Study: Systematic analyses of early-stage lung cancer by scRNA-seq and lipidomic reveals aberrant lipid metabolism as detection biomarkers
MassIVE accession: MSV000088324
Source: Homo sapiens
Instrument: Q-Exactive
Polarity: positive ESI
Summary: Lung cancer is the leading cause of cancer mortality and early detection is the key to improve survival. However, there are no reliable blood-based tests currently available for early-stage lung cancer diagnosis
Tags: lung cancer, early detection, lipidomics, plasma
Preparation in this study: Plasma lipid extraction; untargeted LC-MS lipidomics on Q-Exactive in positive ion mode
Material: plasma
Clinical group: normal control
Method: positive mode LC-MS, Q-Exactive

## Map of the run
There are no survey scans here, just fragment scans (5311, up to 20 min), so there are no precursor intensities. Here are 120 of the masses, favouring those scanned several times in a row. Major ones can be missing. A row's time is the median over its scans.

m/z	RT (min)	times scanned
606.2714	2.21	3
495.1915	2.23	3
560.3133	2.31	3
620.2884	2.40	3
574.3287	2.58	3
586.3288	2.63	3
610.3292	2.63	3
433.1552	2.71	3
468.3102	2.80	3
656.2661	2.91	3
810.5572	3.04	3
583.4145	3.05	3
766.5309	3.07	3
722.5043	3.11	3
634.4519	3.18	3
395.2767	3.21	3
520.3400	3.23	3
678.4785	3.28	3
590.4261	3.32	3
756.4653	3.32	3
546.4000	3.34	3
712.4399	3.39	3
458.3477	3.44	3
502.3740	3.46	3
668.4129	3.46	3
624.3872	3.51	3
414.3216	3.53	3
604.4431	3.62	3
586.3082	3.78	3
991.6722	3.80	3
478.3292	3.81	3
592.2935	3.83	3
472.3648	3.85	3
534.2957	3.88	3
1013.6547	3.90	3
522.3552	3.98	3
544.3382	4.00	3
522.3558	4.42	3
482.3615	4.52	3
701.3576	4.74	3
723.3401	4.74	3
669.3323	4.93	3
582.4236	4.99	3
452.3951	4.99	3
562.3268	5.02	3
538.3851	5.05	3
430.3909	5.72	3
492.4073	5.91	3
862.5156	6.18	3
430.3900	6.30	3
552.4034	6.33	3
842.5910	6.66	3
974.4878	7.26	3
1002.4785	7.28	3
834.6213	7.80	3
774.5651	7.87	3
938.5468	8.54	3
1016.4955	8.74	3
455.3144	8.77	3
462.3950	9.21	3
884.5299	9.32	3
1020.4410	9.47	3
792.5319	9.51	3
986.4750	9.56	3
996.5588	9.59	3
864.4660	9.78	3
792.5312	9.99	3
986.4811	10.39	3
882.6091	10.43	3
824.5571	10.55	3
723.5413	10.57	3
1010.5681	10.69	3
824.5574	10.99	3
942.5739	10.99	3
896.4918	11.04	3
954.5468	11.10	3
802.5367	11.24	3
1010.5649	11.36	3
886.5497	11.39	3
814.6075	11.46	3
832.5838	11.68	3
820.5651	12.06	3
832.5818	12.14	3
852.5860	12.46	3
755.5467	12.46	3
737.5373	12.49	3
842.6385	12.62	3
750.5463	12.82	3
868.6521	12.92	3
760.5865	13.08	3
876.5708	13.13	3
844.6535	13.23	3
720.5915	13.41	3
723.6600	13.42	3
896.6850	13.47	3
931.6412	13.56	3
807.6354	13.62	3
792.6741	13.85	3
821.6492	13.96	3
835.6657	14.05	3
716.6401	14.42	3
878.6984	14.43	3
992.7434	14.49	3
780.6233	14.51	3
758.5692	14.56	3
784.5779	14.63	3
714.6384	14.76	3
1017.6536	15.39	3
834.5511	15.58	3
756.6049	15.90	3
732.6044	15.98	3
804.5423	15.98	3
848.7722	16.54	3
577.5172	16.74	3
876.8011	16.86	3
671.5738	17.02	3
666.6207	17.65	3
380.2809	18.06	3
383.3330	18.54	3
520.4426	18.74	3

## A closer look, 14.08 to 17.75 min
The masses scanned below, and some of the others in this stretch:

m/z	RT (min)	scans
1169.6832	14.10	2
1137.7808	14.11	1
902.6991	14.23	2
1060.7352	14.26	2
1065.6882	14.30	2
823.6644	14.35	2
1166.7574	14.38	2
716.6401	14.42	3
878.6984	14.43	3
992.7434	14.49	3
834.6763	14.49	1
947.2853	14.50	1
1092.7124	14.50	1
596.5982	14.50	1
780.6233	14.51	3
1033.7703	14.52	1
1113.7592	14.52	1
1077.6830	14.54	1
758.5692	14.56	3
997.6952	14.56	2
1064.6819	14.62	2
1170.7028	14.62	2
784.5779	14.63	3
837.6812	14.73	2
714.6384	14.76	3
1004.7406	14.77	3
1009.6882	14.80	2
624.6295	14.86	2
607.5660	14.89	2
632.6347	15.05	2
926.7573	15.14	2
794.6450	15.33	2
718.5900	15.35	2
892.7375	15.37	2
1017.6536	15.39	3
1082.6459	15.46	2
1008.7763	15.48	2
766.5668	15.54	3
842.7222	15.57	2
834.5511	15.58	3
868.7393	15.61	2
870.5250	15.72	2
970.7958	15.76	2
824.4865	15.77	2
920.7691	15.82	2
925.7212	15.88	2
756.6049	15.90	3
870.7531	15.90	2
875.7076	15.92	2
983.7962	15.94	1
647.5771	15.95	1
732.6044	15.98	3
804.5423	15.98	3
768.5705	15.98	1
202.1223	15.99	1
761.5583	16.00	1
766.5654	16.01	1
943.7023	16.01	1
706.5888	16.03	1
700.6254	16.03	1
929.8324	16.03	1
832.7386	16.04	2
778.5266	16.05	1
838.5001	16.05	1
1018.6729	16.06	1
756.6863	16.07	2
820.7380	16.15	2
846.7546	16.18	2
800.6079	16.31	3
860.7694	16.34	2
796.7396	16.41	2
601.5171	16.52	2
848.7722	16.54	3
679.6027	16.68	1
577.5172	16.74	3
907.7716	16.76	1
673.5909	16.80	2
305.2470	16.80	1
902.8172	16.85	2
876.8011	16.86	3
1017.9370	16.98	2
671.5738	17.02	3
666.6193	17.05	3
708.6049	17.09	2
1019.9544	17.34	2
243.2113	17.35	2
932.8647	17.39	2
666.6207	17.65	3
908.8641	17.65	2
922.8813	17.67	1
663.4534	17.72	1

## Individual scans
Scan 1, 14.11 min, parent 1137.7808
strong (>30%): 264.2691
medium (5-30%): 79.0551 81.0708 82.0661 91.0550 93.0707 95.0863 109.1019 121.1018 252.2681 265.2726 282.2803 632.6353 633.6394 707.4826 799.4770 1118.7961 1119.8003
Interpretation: By mass alone: 121.1018 C9H13+, 109.1019 C8H13+, 95.0863 C7H11+, 93.0707 C7H9+, 91.0550 C7H7+, 82.0661 C5H8N+, 81.0708 C6H9+, 79.0551 C6H7+.

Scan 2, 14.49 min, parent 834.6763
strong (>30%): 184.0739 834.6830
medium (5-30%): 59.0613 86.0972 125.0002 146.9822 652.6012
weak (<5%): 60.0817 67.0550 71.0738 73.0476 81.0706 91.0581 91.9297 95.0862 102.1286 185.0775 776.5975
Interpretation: By mass alone: 86.0972 C5H12N+, 59.0613 C2H7N2+.

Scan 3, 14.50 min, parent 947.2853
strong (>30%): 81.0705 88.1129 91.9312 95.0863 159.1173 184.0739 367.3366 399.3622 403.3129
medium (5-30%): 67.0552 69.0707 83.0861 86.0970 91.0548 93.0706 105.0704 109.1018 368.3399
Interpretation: By mass alone: 109.1018 C8H13+, 105.0704 C8H9+, 95.0863 C7H11+, 93.0706 C7H9+, 91.0548 C7H7+, 88.1129 C5H14N+, 86.0970 C5H12N+, 83.0861 C6H11+, 81.0705 C6H9+, 69.0707 C5H9+, 67.0552 C5H7+. Commonly read as 91.0548 (benzyl or tropylium), though other structures fit.

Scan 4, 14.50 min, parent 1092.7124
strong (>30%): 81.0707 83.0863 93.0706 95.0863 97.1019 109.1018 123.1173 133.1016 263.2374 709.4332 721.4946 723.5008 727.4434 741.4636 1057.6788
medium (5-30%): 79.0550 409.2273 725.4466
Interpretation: Precursor loses H2O + NH3 to 1057.6788. By mass alone: 133.1016 C10H13+, 123.1173 C9H15+, 109.1018 C8H13+, 97.1019 C7H13+, 95.0863 C7H11+, 93.0706 C7H9+, 83.0863 C6H11+, 81.0707 C6H9+, 79.0550 C6H7+.

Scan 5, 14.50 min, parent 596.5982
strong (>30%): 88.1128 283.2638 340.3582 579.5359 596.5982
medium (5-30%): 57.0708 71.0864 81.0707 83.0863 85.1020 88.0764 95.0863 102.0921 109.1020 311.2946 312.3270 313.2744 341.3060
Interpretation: Tentative composition C38H78NO3+. A better scan would help confirm this.
Ranked candidates for C38H77NO3 [M+H]+: N-dotriacontyl-5,6-dihydroxyhexanamide, CCCCCCCCCCCCCCCCCCCCCCCCCCCCCCCCNC(=O)CCCC(O)CO 0.05; N-(16,18-dihydroxyoctadecyl)icosanamide, CCCCCCCCCCCCCCCCCCCC(=O)NCCCCCCCCCCCCCCCC(O)CCO 0.05; something else 0.90
Annotated peaks: 596.5982: C38H78NO3+ precursor; 341.3060: C21H41O3+; 340.3582: C22H46NO+; 313.2744: C19H37O3+; 312.3270: C20H42NO+; 311.2946: C20H39O2+; 283.2638: C18H35O2+; 109.1020: C8H13+; 102.0921: C5H12NO+; 95.0863: C7H11+; 88.1128: C5H14N+; 88.0764: C4H10NO+; 85.1020: C6H13+; 83.0863: C6H11+; 81.0707: C6H9+; 71.0864: C5H11+; 57.0708: C4H9+

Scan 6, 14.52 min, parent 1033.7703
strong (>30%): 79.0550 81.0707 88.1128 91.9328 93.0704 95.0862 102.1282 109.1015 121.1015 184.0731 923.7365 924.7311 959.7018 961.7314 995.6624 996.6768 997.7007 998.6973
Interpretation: By mass alone: 121.1015 C9H13+, 109.1015 C8H13+, 102.1282 C6H16N+, 95.0862 C7H11+, 93.0704 C7H9+, 88.1128 C5H14N+, 81.0707 C6H9+, 79.0550 C6H7+.

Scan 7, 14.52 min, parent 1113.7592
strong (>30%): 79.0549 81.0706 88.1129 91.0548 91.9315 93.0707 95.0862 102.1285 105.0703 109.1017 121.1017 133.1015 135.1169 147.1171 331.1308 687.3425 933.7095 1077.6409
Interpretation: By mass alone: 133.1015 C10H13+, 121.1017 C9H13+, 109.1017 C8H13+, 105.0703 C8H9+, 102.1285 C6H16N+, 95.0862 C7H11+, 93.0707 C7H9+, 91.0548 C7H7+, 88.1129 C5H14N+, 81.0706 C6H9+, 79.0549 C6H7+. Commonly read as 91.0548 (benzyl or tropylium), though other structures fit.

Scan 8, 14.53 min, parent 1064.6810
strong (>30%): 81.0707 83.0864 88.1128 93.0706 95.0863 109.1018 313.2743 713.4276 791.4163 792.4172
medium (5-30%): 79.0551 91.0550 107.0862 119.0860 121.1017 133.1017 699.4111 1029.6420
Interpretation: By mass alone: 133.1017 C10H13+, 121.1017 C9H13+, 119.0860 C9H11+, 109.1018 C8H13+, 107.0862 C8H11+, 95.0863 C7H11+, 93.0706 C7H9+, 91.0550 C7H7+, 88.1128 C5H14N+, 83.0864 C6H11+, 81.0707 C6H9+, 79.0551 C6H7+. Commonly read as 91.0550 (benzyl or tropylium), though other structures fit.

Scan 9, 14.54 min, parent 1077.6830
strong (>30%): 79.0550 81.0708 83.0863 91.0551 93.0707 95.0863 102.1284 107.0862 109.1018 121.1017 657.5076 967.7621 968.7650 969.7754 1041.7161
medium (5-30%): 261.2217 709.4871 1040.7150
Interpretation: Precursor loses HCl to 1041.7161. By mass alone: 121.1017 C9H13+, 109.1018 C8H13+, 107.0862 C8H11+, 102.1284 C6H16N+, 95.0863 C7H11+, 93.0707 C7H9+, 91.0551 C7H7+, 83.0863 C6H11+, 81.0708 C6H9+, 79.0550 C6H7+. Commonly read as 91.0551 (benzyl or tropylium), though other structures fit.

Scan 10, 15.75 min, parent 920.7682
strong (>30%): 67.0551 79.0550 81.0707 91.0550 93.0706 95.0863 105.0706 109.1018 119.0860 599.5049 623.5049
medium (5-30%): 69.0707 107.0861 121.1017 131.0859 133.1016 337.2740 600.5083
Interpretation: Lipid: TG 56:8 (C59H98O6, [M+NH4]+). Sum composition; the individual chains are not resolved.
Annotated peaks: 623.5049: C41H67O4+; 599.5049: C39H67O4+; 337.2740: C21H37O3+; 133.1016: C10H13+; 131.0859: C10H11+; 121.1017: C9H13+; 119.0860: C9H11+; 109.1018: C8H13+; 107.0861: C8H11+; 105.0706: C8H9+; 95.0863: C7H11+; 93.0706: C7H9+; 91.0550: C7H7+; 81.0707: C6H9+; 79.0550: C6H7+; 69.0707: C5H9+; 67.0551: C5H7+

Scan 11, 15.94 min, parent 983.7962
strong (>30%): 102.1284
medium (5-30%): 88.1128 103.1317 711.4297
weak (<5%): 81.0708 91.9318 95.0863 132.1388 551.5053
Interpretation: By mass alone: 102.1284 C6H16N+, 88.1128 C5H14N+.

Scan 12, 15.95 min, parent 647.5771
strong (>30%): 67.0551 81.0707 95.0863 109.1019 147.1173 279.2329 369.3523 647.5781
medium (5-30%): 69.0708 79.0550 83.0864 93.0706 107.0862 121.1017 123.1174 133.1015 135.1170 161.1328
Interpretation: A weak lead: CE 18:3, C45H74O2, [M+H]+.
Annotated peaks: 647.5781: C45H75O2+ precursor; 369.3523: C27H45+; 279.2329: C18H31O2+; 161.1328: C12H17+; 147.1173: C11H15+; 135.1170: C10H15+; 133.1015: C10H13+; 123.1174: C9H15+; 121.1017: C9H13+; 109.1019: C8H13+; 107.0862: C8H11+; 95.0863: C7H11+; 93.0706: C7H9+; 83.0864: C6H11+; 81.0707: C6H9+; 79.0550: C6H7+; 69.0708: C5H9+; 67.0551: C5H7+

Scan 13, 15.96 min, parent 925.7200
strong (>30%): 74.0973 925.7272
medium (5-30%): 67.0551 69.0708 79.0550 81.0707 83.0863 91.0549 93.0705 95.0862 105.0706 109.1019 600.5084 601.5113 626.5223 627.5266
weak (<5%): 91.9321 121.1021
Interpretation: This mass peaks at the same time as that of scan 10, and the two masses fit one molecule, C59H98O6, as [M+NH4]+ there and [M+Na]+ here. The ion is then C59H98NaO6+.
Annotated peaks: 925.7272: C59H98NaO6+ precursor; 121.1021: C9H13+; 109.1019: C8H13+; 105.0706: C8H9+; 95.0862: C7H11+; 93.0705: C7H9+; 91.0549: C7H7+; 83.0863: C6H11+; 81.0707: C6H9+; 79.0550: C6H7+; 69.0708: C5H9+; 67.0551: C5H7+

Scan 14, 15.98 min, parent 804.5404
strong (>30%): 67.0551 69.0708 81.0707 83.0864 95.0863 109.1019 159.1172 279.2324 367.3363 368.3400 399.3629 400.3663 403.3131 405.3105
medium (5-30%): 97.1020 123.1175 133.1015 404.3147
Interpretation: By mass alone: 123.1175 C9H15+, 109.1019 C8H13+, 97.1020 C7H13+, 95.0863 C7H11+, 83.0864 C6H11+, 81.0707 C6H9+, 69.0708 C5H9+, 67.0551 C5H7+.

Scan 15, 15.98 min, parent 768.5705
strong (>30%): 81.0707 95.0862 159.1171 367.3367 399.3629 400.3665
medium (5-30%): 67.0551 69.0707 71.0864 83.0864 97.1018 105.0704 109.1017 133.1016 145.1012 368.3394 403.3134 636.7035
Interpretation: By mass alone: 133.1016 C10H13+, 109.1017 C8H13+, 105.0704 C8H9+, 97.1018 C7H13+, 95.0862 C7H11+, 83.0864 C6H11+, 81.0707 C6H9+, 71.0864 C5H11+, 69.0707 C5H9+, 67.0551 C5H7+.

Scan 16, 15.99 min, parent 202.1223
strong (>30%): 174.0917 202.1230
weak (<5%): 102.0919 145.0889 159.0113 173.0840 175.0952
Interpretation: [M+H]+ of C13H15NO; best candidate, uncertain: 6-ethoxy-2,4-dimethylquinoline, CCOc1ccc2nc(C)cc(C)c2c1.
Ranked candidates for C13H15NO [M+H]+: 6-ethoxy-2,4-dimethylquinoline, CCOc1ccc2nc(C)cc(C)c2c1 0.66; something else 0.34
Annotated peaks: 202.1230: C13H16NO+ precursor; 174.0917: C11H12NO+ (C2H4 lost)

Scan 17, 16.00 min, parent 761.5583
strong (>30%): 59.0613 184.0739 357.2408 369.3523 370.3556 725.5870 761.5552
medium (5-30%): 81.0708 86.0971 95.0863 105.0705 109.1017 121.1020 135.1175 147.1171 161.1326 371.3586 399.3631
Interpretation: Precursor loses HCl to 725.5870. By mass alone: 135.1175 C10H15+, 121.1020 C9H13+, 109.1017 C8H13+, 105.0705 C8H9+, 95.0863 C7H11+, 86.0971 C5H12N+, 81.0708 C6H9+, 59.0613 C2H7N2+.

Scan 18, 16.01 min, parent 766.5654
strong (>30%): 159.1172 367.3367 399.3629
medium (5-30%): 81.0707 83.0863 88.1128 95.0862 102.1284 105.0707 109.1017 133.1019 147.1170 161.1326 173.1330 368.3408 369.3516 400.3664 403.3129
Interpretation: By mass alone: 133.1019 C10H13+, 109.1017 C8H13+, 105.0707 C8H9+, 102.1284 C6H16N+, 95.0862 C7H11+, 88.1128 C5H14N+, 83.0863 C6H11+, 81.0707 C6H9+.

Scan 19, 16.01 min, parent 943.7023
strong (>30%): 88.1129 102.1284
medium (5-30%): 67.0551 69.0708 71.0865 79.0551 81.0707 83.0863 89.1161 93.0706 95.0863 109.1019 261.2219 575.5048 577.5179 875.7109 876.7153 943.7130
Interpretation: By mass alone: 109.1019 C8H13+, 102.1284 C6H16N+, 95.0863 C7H11+, 93.0706 C7H9+, 88.1129 C5H14N+, 83.0863 C6H11+, 81.0707 C6H9+, 79.0551 C6H7+, 71.0865 C5H11+, 69.0708 C5H9+, 67.0551 C5H7+.

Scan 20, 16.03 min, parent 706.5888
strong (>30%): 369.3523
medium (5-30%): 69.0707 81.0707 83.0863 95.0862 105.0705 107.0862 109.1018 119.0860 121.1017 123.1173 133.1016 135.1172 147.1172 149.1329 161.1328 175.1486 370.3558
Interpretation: By mass alone: 135.1172 C10H15+, 133.1016 C10H13+, 123.1173 C9H15+, 121.1017 C9H13+, 119.0860 C9H11+, 109.1018 C8H13+, 107.0862 C8H11+, 105.0705 C8H9+, 95.0862 C7H11+, 83.0863 C6H11+, 81.0707 C6H9+, 69.0707 C5H9+. Formula candidates: C39H80NO9+, score 0.11.

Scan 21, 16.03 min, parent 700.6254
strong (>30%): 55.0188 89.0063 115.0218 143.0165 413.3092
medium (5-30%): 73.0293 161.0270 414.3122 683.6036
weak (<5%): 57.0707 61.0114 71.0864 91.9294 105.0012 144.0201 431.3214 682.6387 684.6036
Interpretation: Tentative composition C42H86NO4S+.
Ranked candidates for C42H82O4S [M+NH4]+: CC(C)CCCCCCCCCCCCCCCOC(=O)CCSCCC(=O)OCCCCCCCCCCCCCCCC(C)C 0.20; octadecyl 3-(3-octadecoxy-3-oxopropyl)sulfanylpropanoate, CCCCCCCCCCCCCCCCCCOC(=O)CCSCCC(=O)OCCCCCCCCCCCCCCCCCC 0.11; CCCCCCCCC(CCCCCCCC)COC(=O)CCSCCC(=O)OCC(CCCCCCCC)CCCCCCCC 0.07; something else 0.62
Annotated peaks: 683.6036: C42H83O4S+ (NH3 lost); 161.0270: C6H9O3S+; 143.0165: C6H7O2S+; 115.0218: C5H7OS+; 89.0063: C3H5OS+; 73.0293: C3H5O2+; 55.0188: C3H3O+

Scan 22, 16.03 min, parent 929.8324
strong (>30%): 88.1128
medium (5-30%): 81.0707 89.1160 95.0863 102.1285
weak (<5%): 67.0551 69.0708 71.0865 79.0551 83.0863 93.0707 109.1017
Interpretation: By mass alone: 102.1285 C6H16N+, 95.0863 C7H11+, 88.1128 C5H14N+, 81.0707 C6H9+.

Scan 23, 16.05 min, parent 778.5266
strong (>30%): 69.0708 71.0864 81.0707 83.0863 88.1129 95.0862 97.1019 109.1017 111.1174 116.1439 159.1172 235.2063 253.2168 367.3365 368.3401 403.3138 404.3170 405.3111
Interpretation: By mass alone: 116.1439 C7H18N+, 111.1174 C8H15+, 109.1017 C8H13+, 97.1019 C7H13+, 95.0862 C7H11+, 88.1129 C5H14N+, 83.0863 C6H11+, 81.0707 C6H9+, 71.0864 C5H11+, 69.0708 C5H9+.

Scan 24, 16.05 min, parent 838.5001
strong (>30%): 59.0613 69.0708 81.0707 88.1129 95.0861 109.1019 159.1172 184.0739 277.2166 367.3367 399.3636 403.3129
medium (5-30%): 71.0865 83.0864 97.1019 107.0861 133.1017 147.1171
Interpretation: By mass alone: 133.1017 C10H13+, 109.1019 C8H13+, 107.0861 C8H11+, 97.1019 C7H13+, 95.0861 C7H11+, 88.1129 C5H14N+, 83.0864 C6H11+, 81.0707 C6H9+, 71.0865 C5H11+, 69.0708 C5H9+, 59.0613 C2H7N2+.

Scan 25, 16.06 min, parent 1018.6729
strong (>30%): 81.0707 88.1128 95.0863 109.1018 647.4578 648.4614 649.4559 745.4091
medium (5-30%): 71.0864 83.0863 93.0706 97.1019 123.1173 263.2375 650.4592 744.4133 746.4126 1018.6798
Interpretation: By mass alone: 123.1173 C9H15+, 109.1018 C8H13+, 97.1019 C7H13+, 95.0863 C7H11+, 93.0706 C7H9+, 88.1128 C5H14N+, 83.0863 C6H11+, 81.0707 C6H9+, 71.0864 C5H11+.

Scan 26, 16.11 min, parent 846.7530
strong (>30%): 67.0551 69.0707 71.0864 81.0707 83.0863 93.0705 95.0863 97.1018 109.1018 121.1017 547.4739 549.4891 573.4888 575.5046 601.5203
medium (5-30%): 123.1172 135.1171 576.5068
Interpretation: Ion formula C53H100NO6+; adduct and structure open. Class: Glycerolipids.
Annotated peaks: 601.5203: C39H69O4+; 575.5046: C37H67O4+; 573.4888: C37H65O4+; 549.4891: C35H65O4+; 547.4739: C35H63O4+; 135.1171: C10H15+; 123.1172: C9H15+; 121.1017: C9H13+; 109.1018: C8H13+; 97.1018: C7H13+; 95.0863: C7H11+; 93.0705: C7H9+; 83.0863: C6H11+; 81.0707: C6H9+; 71.0864: C5H11+; 69.0707: C5H9+; 67.0551: C5H7+

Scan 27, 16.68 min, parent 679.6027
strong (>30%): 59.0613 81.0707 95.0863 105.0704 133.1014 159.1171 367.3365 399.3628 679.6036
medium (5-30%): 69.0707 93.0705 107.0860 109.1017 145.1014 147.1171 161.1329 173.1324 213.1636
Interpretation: Ion formula C46H79O3+; adduct and structure open. This ion alone may not settle the call.
Annotated peaks: 679.6036: C46H79O3+ precursor; 399.3628: C28H47O+; 367.3365: C27H43+; 213.1636: C16H21+; 173.1324: C13H17+; 161.1329: C12H17+; 159.1171: C12H15+; 147.1171: C11H15+; 145.1014: C11H13+; 133.1014: C10H13+; 109.1017: C8H13+; 107.0860: C8H11+; 105.0704: C8H9+; 95.0863: C7H11+; 93.0705: C7H9+; 81.0707: C6H9+; 69.0707: C5H9+

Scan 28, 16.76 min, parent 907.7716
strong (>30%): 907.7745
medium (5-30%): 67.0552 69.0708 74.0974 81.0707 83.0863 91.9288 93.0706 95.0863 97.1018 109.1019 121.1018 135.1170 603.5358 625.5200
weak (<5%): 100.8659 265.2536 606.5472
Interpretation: C57H104NaO6+; most likely C57H104O6 as [M+Na]+. No structure assigned. Class: Glycerolipids.
Annotated peaks: 907.7745: C57H104NaO6+ precursor; 135.1170: C10H15+; 121.1018: C9H13+; 109.1019: C8H13+; 97.1018: C7H13+; 95.0863: C7H11+; 93.0706: C7H9+; 83.0863: C6H11+; 81.0707: C6H9+; 69.0708: C5H9+; 67.0552: C5H7+

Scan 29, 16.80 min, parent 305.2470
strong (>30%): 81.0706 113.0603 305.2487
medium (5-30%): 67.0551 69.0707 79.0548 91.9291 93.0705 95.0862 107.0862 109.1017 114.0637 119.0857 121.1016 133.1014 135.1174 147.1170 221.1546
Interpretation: Ion formula C20H33O2+; adduct and structure open.
Annotated peaks: 305.2487: C20H33O2+ precursor; 221.1546: C14H21O2+ (C6H12 lost); 147.1170: C11H15+; 135.1174: C10H15+; 133.1014: C10H13+; 121.1016: C9H13+; 119.0857: C9H11+; 113.0603: C6H9O2+; 109.1017: C8H13+; 107.0862: C8H11+; 95.0862: C7H11+; 93.0705: C7H9+; 81.0706: C6H9+; 79.0548: C6H7+; 69.0707: C5H9+; 67.0551: C5H7+

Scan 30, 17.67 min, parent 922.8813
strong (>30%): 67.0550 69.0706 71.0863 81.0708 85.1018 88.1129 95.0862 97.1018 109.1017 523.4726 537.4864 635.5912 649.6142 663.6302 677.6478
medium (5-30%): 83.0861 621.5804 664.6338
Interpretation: Ion formula C58H116NO6+; adduct and structure open. Class: Glycerolipids.
Annotated peaks: 677.6478: C44H85O4+; 663.6302: C43H83O4+; 649.6142: C42H81O4+; 523.4726: C33H63O4+; 109.1017: C8H13+; 97.1018: C7H13+; 95.0862: C7H11+; 85.1018: C6H13+; 83.0861: C6H11+; 81.0708: C6H9+; 71.0863: C5H11+; 69.0706: C5H9+; 67.0550: C5H7+

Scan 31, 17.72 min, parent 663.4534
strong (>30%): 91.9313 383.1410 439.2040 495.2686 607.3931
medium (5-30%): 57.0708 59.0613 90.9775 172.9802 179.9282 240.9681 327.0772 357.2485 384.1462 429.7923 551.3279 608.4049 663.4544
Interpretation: C42H64O4P+; most likely C42H63O4P as [M+H]+. No structure assigned.
Ranked candidates for C42H63O4P [M+H]+: Tris(2,4-di-tert-butylphenyl)phosphate, CC(C)(C)c1ccc(OP(=O)(Oc2ccc(C(C)(C)C)cc2C(C)(C)C)Oc2ccc(C(C)(C)C)cc2C(C)(C)C)c(C(C)(C)C)c1 0.31; tris(2,6-ditert-butylphenyl) phosphate, CC(C)(C)c1cccc(C(C)(C)C)c1OP(=O)(Oc1c(C(C)(C)C)cccc1C(C)(C)C)Oc1c(C(C)(C)C)cccc1C(C)(C)C 0.05; tris(2,5-ditert-butylphenyl) phosphate, CC(C)(C)c1ccc(C(C)(C)C)c(OP(=O)(Oc2cc(C(C)(C)C)ccc2C(C)(C)C)Oc2cc(C(C)(C)C)ccc2C(C)(C)C)c1 0.05; tris(2,3-ditert-butylphenyl) phosphate, CC(C)(C)c1cccc(OP(=O)(Oc2cccc(C(C)(C)C)c2C(C)(C)C)Oc2cccc(C(C)(C)C)c2C(C)(C)C)c1C(C)(C)C 0.04; CC(C)(C)c1cc(OP(=O)(Oc2ccc(C(C)(C)C)cc2C(C)(C)C)Oc2ccc(C(C)(C)C)cc2C(C)(C)C)cc(C(C)(C)C)c1 0.03; something else 0.52
Annotated peaks: 663.4544: C42H64O4P+ precursor; 607.3931: C38H56O4P+ (C4H8 lost); 551.3279: C34H48O4P+; 495.2686: C30H40O4P+; 439.2040: C26H32O4P+; 383.1410: C22H24O4P+; 57.0708: C4H9+

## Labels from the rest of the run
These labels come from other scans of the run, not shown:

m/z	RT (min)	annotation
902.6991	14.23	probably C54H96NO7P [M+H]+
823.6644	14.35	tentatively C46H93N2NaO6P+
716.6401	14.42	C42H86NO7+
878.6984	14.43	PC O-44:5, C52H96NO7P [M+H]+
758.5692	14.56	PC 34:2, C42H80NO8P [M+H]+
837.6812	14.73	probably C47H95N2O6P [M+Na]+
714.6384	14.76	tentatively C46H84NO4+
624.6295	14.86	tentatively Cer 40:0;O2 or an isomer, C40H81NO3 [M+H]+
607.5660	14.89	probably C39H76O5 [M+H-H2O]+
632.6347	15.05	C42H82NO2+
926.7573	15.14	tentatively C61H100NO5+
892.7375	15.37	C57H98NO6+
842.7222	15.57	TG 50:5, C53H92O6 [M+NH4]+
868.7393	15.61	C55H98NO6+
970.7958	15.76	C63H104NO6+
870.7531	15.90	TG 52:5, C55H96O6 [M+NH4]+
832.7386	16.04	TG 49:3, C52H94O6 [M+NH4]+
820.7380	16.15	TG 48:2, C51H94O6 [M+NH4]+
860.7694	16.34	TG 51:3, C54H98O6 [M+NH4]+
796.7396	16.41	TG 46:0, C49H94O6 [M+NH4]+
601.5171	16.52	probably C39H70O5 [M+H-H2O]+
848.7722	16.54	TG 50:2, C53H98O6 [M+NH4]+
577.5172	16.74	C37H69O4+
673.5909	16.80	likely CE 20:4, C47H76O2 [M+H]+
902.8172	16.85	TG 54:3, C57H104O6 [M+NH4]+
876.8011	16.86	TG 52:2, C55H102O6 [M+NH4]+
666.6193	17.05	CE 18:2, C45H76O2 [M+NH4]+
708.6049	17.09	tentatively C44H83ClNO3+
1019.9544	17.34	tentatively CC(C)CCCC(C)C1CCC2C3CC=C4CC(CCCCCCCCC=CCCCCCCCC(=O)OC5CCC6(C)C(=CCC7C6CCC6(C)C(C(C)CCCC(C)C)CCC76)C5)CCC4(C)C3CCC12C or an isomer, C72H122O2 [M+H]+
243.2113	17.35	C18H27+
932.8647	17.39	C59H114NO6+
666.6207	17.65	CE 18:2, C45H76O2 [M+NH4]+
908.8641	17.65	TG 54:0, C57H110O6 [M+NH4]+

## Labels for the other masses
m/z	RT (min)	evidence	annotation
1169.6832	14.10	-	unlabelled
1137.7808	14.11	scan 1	unlabelled
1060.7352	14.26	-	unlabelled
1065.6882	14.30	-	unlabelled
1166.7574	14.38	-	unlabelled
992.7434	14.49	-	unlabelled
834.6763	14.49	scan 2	unlabelled
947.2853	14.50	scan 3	unlabelled
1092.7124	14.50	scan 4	unlabelled
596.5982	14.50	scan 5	tentatively C38H78NO3+
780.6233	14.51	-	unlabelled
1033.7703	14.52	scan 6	unlabelled
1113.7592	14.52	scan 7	unlabelled
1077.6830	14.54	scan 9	unlabelled
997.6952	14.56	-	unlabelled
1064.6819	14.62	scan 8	unlabelled
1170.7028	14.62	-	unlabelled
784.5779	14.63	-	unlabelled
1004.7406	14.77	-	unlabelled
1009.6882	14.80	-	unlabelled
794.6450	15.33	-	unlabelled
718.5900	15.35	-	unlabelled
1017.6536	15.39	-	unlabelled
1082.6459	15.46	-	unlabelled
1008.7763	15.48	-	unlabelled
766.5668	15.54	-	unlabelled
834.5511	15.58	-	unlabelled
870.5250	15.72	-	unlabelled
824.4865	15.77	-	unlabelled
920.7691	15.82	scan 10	TG 56:8, C59H98O6 [M+NH4]+
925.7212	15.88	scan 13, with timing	probably [M+Na]+ of the molecule that gives 920.7691 (TG 56:8)
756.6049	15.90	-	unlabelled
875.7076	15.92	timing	probably [M+Na]+ of the molecule that gives 870.7531 (TG 52:5)
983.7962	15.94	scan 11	unlabelled
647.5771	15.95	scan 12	tentatively CE 18:3, C45H74O2 [M+H]+
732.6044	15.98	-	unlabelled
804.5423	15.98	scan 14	unlabelled
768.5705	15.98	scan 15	unlabelled
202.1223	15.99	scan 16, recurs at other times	tentatively 6-ethoxy-2,4-dimethylquinoline, C13H15NO [M+H]+ (perhaps background, or a peak's tail)
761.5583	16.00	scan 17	unlabelled
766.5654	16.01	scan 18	unlabelled
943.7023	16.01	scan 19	unlabelled
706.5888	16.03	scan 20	unlabelled
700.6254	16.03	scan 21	tentatively C42H86NO4S+
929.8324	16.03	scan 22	unlabelled
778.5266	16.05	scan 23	unlabelled
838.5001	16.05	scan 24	unlabelled
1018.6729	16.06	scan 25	unlabelled
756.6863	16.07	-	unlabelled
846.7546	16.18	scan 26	C53H100NO6+
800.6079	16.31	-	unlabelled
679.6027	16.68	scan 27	probably C46H79O3+
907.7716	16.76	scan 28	probably C57H104O6 [M+Na]+
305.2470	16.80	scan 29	C20H33O2+
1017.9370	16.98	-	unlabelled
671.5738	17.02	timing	probably [M+Na]+ of the molecule that gives 666.6193 (CE 18:2)
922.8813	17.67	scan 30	C58H116NO6+
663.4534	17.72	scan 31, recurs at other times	probably C42H63O4P [M+H]+ (perhaps background, or a peak's tail)

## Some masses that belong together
- At 15.82 min, 2 masses probably come from one molecule, TG 56:8 (C59H98O6): 920.7691 [M+NH4]+ and 925.7212 [M+Na]+.
- At 15.90 min, 2 masses probably come from one molecule, TG 52:5 (C55H96O6): 870.7531 [M+NH4]+ and 875.7076 [M+Na]+.
- At 17.05 min, 2 masses probably come from one molecule, CE 18:2 (C45H76O2): 666.6193 [M+NH4]+ and 671.5738 [M+Na]+.